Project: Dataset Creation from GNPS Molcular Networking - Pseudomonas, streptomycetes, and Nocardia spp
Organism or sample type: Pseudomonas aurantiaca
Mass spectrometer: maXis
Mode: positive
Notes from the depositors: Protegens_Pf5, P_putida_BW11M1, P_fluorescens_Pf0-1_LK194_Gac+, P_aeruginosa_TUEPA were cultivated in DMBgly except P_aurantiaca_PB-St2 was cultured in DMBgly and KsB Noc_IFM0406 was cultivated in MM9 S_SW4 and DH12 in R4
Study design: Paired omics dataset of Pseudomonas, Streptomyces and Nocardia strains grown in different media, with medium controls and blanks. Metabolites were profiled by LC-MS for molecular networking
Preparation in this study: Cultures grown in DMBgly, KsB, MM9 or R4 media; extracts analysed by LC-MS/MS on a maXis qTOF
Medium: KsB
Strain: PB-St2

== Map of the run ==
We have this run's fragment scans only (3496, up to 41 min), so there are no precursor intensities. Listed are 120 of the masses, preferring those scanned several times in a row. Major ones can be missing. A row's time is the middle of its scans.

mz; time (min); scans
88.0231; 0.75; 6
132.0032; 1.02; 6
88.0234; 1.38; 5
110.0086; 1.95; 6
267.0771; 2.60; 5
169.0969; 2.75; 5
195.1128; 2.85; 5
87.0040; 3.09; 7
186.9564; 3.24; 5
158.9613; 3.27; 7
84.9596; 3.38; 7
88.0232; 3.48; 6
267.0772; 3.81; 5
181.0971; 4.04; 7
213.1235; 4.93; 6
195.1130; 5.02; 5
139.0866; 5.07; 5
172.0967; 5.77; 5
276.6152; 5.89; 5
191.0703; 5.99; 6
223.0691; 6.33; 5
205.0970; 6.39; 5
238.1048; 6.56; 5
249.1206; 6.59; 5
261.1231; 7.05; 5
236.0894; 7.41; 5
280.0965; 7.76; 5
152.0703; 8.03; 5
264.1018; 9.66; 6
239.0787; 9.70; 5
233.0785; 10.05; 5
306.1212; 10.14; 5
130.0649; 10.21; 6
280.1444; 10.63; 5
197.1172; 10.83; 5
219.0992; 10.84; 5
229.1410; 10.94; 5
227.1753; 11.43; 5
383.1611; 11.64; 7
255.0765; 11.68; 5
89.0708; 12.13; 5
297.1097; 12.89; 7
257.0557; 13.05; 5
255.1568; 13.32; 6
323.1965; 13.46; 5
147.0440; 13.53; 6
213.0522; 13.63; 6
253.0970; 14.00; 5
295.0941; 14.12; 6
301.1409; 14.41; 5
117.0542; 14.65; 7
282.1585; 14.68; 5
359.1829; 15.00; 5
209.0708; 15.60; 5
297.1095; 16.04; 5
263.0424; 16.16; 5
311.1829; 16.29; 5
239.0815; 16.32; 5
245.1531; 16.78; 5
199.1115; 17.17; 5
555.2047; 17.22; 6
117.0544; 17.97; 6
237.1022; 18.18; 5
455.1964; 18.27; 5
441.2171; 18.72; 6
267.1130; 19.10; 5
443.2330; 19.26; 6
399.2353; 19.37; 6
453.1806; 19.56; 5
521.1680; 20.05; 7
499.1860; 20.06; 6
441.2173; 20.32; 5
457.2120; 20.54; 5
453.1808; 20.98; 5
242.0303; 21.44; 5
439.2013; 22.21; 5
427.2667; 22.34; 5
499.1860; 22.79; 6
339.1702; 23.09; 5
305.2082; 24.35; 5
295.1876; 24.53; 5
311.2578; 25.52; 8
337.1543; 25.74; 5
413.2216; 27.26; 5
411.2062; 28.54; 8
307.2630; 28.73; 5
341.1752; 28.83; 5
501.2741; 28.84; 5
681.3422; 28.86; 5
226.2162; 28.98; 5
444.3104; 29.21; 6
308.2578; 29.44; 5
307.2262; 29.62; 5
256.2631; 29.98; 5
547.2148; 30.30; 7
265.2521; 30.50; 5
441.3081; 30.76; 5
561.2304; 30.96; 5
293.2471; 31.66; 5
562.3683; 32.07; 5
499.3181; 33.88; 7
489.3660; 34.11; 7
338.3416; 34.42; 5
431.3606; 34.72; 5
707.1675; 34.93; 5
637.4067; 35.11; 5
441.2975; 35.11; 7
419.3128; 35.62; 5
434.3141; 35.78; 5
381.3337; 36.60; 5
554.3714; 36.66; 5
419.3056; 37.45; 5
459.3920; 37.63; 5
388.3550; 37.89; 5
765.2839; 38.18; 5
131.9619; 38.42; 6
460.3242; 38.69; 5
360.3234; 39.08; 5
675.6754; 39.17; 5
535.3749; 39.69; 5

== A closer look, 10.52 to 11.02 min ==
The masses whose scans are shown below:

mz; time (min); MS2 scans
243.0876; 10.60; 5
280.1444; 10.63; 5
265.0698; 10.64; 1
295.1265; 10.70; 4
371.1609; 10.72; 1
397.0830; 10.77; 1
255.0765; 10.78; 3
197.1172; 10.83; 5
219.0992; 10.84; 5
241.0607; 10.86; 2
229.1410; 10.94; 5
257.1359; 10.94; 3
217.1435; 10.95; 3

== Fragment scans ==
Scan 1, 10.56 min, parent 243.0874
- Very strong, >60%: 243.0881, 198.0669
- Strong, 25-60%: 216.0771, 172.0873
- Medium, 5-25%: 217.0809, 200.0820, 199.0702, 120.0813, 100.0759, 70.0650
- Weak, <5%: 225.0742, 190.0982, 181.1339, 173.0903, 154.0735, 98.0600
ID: Tentative: lumichrome (C12H10N4O2, [M+H]+), Cc1cc2nc3[nH]c(=O)[nH]c(=O)c3nc2cc1C, or a close isomer.
Peak assignments:
243.0881 C12H11N4O2+ (precursor)
216.0771 C11H10N3O2+
200.0820 C11H10N3O+
198.0669 C11H8N3O+
172.0873 C10H10N3+

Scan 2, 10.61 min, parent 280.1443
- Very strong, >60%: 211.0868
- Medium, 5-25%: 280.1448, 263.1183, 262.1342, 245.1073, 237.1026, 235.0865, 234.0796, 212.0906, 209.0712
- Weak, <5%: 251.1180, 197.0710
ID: Ion C17H18N3O+, likely [M+H]+ of C17H17N3O; structure open. Estimated probability 0.98.
Peak assignments:
280.1448 C17H18N3O+ (precursor)
263.1183 C17H15N2O+
262.1342 C17H16N3+
251.1180 C16H15N2O+
245.1073 C17H13N2+
237.1026 C15H13N2O+
235.0865 C15H11N2O+
234.0796 C15H10N2O+•
211.0868 C13H11N2O+
209.0712 C13H9N2O+
197.0710 C12H9N2O+

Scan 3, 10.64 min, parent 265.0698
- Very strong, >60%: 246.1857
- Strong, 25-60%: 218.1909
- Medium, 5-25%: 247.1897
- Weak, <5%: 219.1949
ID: Comes out with scan 1, and together they fit one molecule, C12H10N4O2, as [M+H]+ there and [M+Na]+ here. So this ion is probably C12H10N4NaO2+.

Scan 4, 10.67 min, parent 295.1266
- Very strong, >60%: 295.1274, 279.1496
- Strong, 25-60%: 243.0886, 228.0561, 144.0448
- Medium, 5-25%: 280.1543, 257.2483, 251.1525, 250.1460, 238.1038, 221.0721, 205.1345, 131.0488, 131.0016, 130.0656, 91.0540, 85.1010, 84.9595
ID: Low-mass fragments fit 130.0656 C9H8N+, 91.0540 C7H7+, 85.1010 C6H13+. Commonly read as 130.0656 (indole methylene), 91.0540 (benzyl or tropylium), though other structures fit.

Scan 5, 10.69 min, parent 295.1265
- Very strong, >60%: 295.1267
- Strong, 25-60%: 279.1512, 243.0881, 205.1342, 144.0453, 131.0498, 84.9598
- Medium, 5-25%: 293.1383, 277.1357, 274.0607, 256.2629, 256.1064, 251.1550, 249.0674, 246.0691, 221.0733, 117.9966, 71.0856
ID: Low-mass fragments fit 71.0856 C5H11+.

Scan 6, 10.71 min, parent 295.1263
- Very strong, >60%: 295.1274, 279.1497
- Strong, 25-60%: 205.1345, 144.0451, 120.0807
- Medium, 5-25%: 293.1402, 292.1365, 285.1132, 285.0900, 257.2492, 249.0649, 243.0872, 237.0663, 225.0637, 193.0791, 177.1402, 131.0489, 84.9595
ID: Low-mass fragments fit 120.0807 C8H10N+. Commonly read as 120.0807 (phenylalanine immonium), though other structures fit.

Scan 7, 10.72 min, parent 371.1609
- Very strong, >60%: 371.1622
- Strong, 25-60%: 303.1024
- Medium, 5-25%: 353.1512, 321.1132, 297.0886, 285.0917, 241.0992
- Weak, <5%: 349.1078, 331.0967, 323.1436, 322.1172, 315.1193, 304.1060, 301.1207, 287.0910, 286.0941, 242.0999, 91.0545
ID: Mass differences fit H2O to 353.1512. Ranked ion formulas (unconfirmed): C15H28N2NaO5S+ 0.44.

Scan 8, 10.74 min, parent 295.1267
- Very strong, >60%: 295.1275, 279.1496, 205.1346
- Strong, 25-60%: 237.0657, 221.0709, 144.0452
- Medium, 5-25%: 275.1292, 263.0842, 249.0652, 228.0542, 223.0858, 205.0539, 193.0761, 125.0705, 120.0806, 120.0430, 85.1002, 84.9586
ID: Low-mass fragments fit 120.0806 C8H10N+. Commonly read as 120.0806 (phenylalanine immonium), though other structures fit.

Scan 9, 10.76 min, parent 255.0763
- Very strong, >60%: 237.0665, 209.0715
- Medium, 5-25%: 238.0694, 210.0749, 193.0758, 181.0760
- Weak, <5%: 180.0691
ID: Ion C14H11N2O3+, likely [M+H]+ of C14H10N2O3; structure open. Estimated probability 0.95.
Candidates for C14H10N2O3 [M+H]+, with the chance of each:
6-(hydroxymethyl)phenazine-1-carboxylic acid, O=C(O)c1cccc2nc3c(CO)cccc3nc12: 0.11
something else: 0.89
Peak assignments:
237.0665 C14H9N2O2+
209.0715 C13H9N2O+
193.0758 C13H9N2+
181.0760 C12H9N2+

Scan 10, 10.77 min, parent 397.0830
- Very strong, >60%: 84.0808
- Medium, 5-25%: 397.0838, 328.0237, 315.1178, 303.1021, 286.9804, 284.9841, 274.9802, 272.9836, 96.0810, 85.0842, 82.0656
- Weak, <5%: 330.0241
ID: Low-mass fragments fit 96.0810 C6H10N+, 84.0808 C5H10N+, 82.0656 C5H8N+. Commonly read as 84.0808 (lysine or pipecolate immonium), though other structures fit.

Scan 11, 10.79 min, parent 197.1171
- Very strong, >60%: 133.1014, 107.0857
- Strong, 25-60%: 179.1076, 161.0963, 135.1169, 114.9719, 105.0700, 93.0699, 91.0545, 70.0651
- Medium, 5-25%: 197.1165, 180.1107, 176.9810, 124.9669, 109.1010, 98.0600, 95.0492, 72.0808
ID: Mass differences fit H2O to 179.1076, 2 H2O to 161.0963, CH2O2 + H2O to 133.1014. Low-mass fragments fit 135.1169 C10H15+, 133.1014 C10H13+, 109.1010 C8H13+, 107.0857 C8H11+, 105.0700 C8H9+, 95.0492 C6H7O+, 93.0699 C7H9+, 91.0545 C7H7+, 72.0808 C4H10N+. Commonly read as 91.0545 (benzyl or tropylium), though other structures fit.

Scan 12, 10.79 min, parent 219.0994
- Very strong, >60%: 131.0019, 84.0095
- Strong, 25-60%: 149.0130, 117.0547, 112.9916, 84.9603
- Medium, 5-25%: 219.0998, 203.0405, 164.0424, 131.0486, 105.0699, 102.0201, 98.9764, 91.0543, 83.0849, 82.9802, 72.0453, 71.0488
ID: The ion is C11H16NaO3+. Another ion of the same compound would help confirm this. Some main peaks are unassigned, so the spectrum may be mixed.

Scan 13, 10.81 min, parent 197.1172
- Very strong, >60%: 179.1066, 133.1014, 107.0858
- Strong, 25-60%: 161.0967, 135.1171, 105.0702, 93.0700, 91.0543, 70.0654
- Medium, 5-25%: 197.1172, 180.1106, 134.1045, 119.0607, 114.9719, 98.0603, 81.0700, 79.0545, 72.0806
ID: Mass differences fit H2O to 179.1066, 2 H2O to 161.0967, CH2O2 + H2O to 133.1014. Low-mass fragments fit 135.1171 C10H15+, 133.1014 C10H13+, 107.0858 C8H11+, 105.0702 C8H9+, 93.0700 C7H9+, 91.0543 C7H7+, 81.0700 C6H9+, 79.0545 C6H7+, 72.0806 C4H10N+. Commonly read as 91.0543 (benzyl or tropylium), though other structures fit.

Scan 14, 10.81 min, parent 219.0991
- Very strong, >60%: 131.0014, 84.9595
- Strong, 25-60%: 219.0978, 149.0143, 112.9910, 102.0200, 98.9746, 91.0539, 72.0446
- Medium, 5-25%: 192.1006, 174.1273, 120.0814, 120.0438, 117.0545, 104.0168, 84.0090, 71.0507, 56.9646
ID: Low-mass fragments fit 117.0545 C5H9O3+, 91.0539 C7H7+, 72.0446 C3H6NO+. Commonly read as 91.0539 (benzyl or tropylium), though other structures fit.

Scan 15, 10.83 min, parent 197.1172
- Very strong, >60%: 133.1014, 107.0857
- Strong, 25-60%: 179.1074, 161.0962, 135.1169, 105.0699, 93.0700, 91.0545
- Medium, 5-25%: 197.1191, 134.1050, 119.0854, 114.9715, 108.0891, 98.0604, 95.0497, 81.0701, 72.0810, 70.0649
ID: Mass differences fit H2O to 179.1074, 2 H2O to 161.0962, CH2O2 + H2O to 133.1014. Low-mass fragments fit 135.1169 C10H15+, 133.1014 C10H13+, 119.0854 C9H11+, 107.0857 C8H11+, 105.0699 C8H9+, 95.0497 C6H7O+, 93.0700 C7H9+, 91.0545 C7H7+, 81.0701 C6H9+, 72.0810 C4H10N+. Commonly read as 91.0545 (benzyl or tropylium), though other structures fit.

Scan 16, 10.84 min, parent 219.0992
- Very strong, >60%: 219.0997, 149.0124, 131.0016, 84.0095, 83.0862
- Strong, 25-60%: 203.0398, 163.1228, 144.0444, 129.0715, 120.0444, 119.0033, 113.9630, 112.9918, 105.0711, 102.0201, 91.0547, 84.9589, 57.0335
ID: Low-mass fragments fit 91.0547 C7H7+, 83.0862 C6H11+, 57.0335 C3H5O+. Commonly read as 91.0547 (benzyl or tropylium), though other structures fit.

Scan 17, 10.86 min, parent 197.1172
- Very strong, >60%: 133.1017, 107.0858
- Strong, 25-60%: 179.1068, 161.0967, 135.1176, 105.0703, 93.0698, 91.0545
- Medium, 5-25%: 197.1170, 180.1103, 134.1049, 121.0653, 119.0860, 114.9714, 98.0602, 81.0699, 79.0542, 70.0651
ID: Mass differences fit H2O to 179.1068, 2 H2O to 161.0967, CH2O2 + H2O to 133.1017. Low-mass fragments fit 135.1176 C10H15+, 133.1017 C10H13+, 121.0653 C8H9O+, 119.0860 C9H11+, 107.0858 C8H11+, 105.0703 C8H9+, 93.0698 C7H9+, 91.0545 C7H7+, 81.0699 C6H9+, 79.0542 C6H7+. Commonly read as 91.0545 (benzyl or tropylium), though other structures fit.

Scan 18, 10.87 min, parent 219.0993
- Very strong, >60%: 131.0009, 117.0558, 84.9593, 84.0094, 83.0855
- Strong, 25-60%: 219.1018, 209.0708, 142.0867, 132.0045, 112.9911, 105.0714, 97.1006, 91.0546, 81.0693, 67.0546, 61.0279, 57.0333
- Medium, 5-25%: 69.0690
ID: Low-mass fragments fit 142.0867 C7H12NO2+, 91.0546 C7H7+, 83.0855 C6H11+, 67.0546 C5H7+, 57.0333 C3H5O+. Commonly read as 91.0546 (benzyl or tropylium), though other structures fit.

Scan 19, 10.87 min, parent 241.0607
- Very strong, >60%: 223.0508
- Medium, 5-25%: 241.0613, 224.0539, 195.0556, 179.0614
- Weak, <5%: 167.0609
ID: Ion C13H9N2O3+, likely [M+H]+ of C13H8N2O3; structure open. Estimated probability 0.99. Class: Diazanaphthalenes.
Candidates for C13H8N2O3 [M+H]+, with the chance of each:
2-Hydroxyphenanzine-1-Carboxylic acid, O=C(O)c1c2[nH]c3ccccc3nc-2ccc1=O: 0.14
6-hydroxyphenazine-1-carboxylic acid, O=C(O)c1cccc2nc3c(O)cccc3nc12: 0.13
1,4-DPCA, O=C(O)c1c[nH]c2c(ccc3cccnc32)c1=O: 0.08
something else: 0.65
Peak assignments:
241.0613 C13H9N2O3+ (precursor)
223.0508 C13H7N2O2+
195.0556 C12H7N2O+
179.0614 C12H7N2+
167.0609 C11H7N2+

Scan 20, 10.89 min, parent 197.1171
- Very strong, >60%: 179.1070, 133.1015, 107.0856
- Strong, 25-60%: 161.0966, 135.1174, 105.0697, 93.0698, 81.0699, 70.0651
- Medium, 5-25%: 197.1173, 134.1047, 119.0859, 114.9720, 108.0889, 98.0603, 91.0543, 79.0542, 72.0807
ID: Mass differences fit H2O to 179.1070, 2 H2O to 161.0966, CH2O2 + H2O to 133.1015. Low-mass fragments fit 135.1174 C10H15+, 133.1015 C10H13+, 119.0859 C9H11+, 107.0856 C8H11+, 105.0697 C8H9+, 93.0698 C7H9+, 91.0543 C7H7+, 81.0699 C6H9+, 79.0542 C6H7+, 72.0807 C4H10N+. Commonly read as 91.0543 (benzyl or tropylium), though other structures fit.

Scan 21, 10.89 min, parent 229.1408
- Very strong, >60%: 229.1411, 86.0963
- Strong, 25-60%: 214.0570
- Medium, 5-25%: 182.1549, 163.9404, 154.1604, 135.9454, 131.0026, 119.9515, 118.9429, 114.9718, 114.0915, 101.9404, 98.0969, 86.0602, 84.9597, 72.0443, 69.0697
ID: Low-mass fragments fit 86.0963 C5H12N+. Commonly read as 86.0963 (leucine or isoleucine immonium), though other structures fit.

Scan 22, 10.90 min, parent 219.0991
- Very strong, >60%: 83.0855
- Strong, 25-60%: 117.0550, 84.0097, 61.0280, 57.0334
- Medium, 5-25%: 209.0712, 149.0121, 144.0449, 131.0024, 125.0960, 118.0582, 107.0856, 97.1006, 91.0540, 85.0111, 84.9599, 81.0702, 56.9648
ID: [M+Na]+ of C11H16O3, probably Loliolide, CC1(C)CC(O)CC2(C)OC(=O)C=C12. Estimated probability 0.78. Class: Benzofurans. Another ion of the same compound would help confirm this.
Peak assignments:
125.0960 C8H13O+
117.0550 C5H9O3+
107.0856 C8H11+
97.1006 C7H13+
91.0540 C7H7+
83.0855 C6H11+
81.0702 C6H9+
61.0280 C2H5O2+
57.0334 C3H5O+

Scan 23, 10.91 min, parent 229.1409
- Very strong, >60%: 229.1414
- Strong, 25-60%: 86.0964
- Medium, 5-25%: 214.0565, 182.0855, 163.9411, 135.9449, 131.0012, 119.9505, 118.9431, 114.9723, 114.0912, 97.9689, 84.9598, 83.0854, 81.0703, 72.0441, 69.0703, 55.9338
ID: Low-mass fragments fit 86.0964 C5H12N+. Commonly read as 86.0964 (leucine or isoleucine immonium), though other structures fit.

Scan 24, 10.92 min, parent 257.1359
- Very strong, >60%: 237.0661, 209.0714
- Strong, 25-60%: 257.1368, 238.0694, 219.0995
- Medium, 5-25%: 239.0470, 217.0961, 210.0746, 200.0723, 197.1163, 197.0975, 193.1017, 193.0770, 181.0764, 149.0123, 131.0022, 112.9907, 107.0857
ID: Mass differences fit C2H4O2 to 197.1163. Low-mass fragments fit 107.0857 C8H11+.

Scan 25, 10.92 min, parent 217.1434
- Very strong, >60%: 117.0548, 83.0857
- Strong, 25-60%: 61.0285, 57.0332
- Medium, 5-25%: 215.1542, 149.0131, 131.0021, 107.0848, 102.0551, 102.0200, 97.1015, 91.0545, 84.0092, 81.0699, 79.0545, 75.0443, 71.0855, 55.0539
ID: Ion C11H21O4+, likely [M+H]+ of C11H20O4; structure open. Estimated probability 0.90.
Peak assignments:
117.0548 C5H9O3+
97.1015 C7H13+
91.0545 C7H7+
83.0857 C6H11+
81.0699 C6H9+
79.0545 C6H7+
75.0443 C3H7O2+
71.0855 C5H11+
61.0285 C2H5O2+
57.0332 C3H5O+
55.0539 C4H7+

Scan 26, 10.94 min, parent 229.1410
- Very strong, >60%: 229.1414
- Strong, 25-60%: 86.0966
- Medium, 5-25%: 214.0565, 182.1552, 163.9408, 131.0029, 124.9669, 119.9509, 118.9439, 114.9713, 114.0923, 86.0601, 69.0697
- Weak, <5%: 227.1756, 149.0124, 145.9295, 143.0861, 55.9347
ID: Low-mass fragments fit 86.0966 C5H12N+. Commonly read as 86.0966 (leucine or isoleucine immonium), though other structures fit.

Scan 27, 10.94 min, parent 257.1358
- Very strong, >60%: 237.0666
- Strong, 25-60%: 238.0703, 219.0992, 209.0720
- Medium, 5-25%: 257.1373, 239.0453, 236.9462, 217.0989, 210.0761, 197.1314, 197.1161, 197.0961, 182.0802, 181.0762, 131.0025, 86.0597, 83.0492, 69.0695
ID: Mass differences fit C2H4O2 to 197.1161. Low-mass fragments fit 86.0597 C4H8NO+, 69.0695 C5H9+.

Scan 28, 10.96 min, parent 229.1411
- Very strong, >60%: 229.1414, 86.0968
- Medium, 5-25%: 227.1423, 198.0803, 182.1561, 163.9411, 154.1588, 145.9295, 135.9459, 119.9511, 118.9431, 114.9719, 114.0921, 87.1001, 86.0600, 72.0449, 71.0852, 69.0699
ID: Low-mass fragments fit 86.0968 C5H12N+, 71.0852 C5H11+. Commonly read as 86.0968 (leucine or isoleucine immonium), though other structures fit.

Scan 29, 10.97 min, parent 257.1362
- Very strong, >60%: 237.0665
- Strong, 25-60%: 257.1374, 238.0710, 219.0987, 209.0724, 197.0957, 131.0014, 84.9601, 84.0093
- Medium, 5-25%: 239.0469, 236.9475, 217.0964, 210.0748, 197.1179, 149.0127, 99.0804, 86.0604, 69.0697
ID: Low-mass fragments fit 99.0804 C6H11O+, 86.0604 C4H8NO+, 69.0697 C5H9+.

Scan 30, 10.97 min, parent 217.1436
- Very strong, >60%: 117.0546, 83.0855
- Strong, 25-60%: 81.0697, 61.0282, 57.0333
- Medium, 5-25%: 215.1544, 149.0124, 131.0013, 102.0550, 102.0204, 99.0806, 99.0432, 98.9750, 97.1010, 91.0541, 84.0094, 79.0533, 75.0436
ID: Ion C11H21O4+, likely [M+H]+ of C11H20O4; structure open. Estimated probability 0.87.
Peak assignments:
117.0546 C5H9O3+
99.0806 C6H11O+
97.1010 C7H13+
91.0541 C7H7+
83.0855 C6H11+
81.0697 C6H9+
75.0436 C3H7O2+
61.0282 C2H5O2+
57.0333 C3H5O+

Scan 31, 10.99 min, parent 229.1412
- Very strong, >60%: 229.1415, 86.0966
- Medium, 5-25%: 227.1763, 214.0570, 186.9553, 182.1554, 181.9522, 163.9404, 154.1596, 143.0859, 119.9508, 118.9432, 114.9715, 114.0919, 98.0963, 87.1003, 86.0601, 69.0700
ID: Low-mass fragments fit 98.0963 C6H12N+, 86.0966 C5H12N+. Commonly read as 86.0966 (leucine or isoleucine immonium), though other structures fit.

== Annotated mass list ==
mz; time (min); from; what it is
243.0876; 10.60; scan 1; tentatively lumichrome or an isomer, C12H10N4O2 [M+H]+
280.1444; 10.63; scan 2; probably C17H17N3O [M+H]+
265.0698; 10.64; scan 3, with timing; probably [M+Na]+ of the molecule that gives 243.0876 (tentatively lumichrome or an isomer)
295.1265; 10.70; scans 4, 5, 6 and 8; not assigned
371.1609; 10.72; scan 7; not assigned
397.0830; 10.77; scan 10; not assigned
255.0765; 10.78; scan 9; probably C14H10N2O3 [M+H]+
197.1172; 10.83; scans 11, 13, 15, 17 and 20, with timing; probably [M+H]+ of the molecule that gives 219.0992 (likely Loliolide)
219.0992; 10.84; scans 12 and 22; likely Loliolide, C11H16O3 [M+Na]+
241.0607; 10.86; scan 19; probably C13H8N2O3 [M+H]+
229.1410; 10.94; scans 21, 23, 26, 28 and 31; not assigned
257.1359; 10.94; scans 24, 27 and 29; not assigned
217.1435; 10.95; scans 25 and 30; probably C11H20O4 [M+H]+

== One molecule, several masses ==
- At 10.60 min, 2 masses probably come from one molecule, tentatively lumichrome or an isomer (C12H10N4O2): 243.0876 [M+H]+ and 265.0698 [M+Na]+.
- At 10.84 min, 2 masses probably come from one molecule, likely Loliolide (C11H16O3): 219.0992 [M+Na]+ and 197.1172 [M+H]+.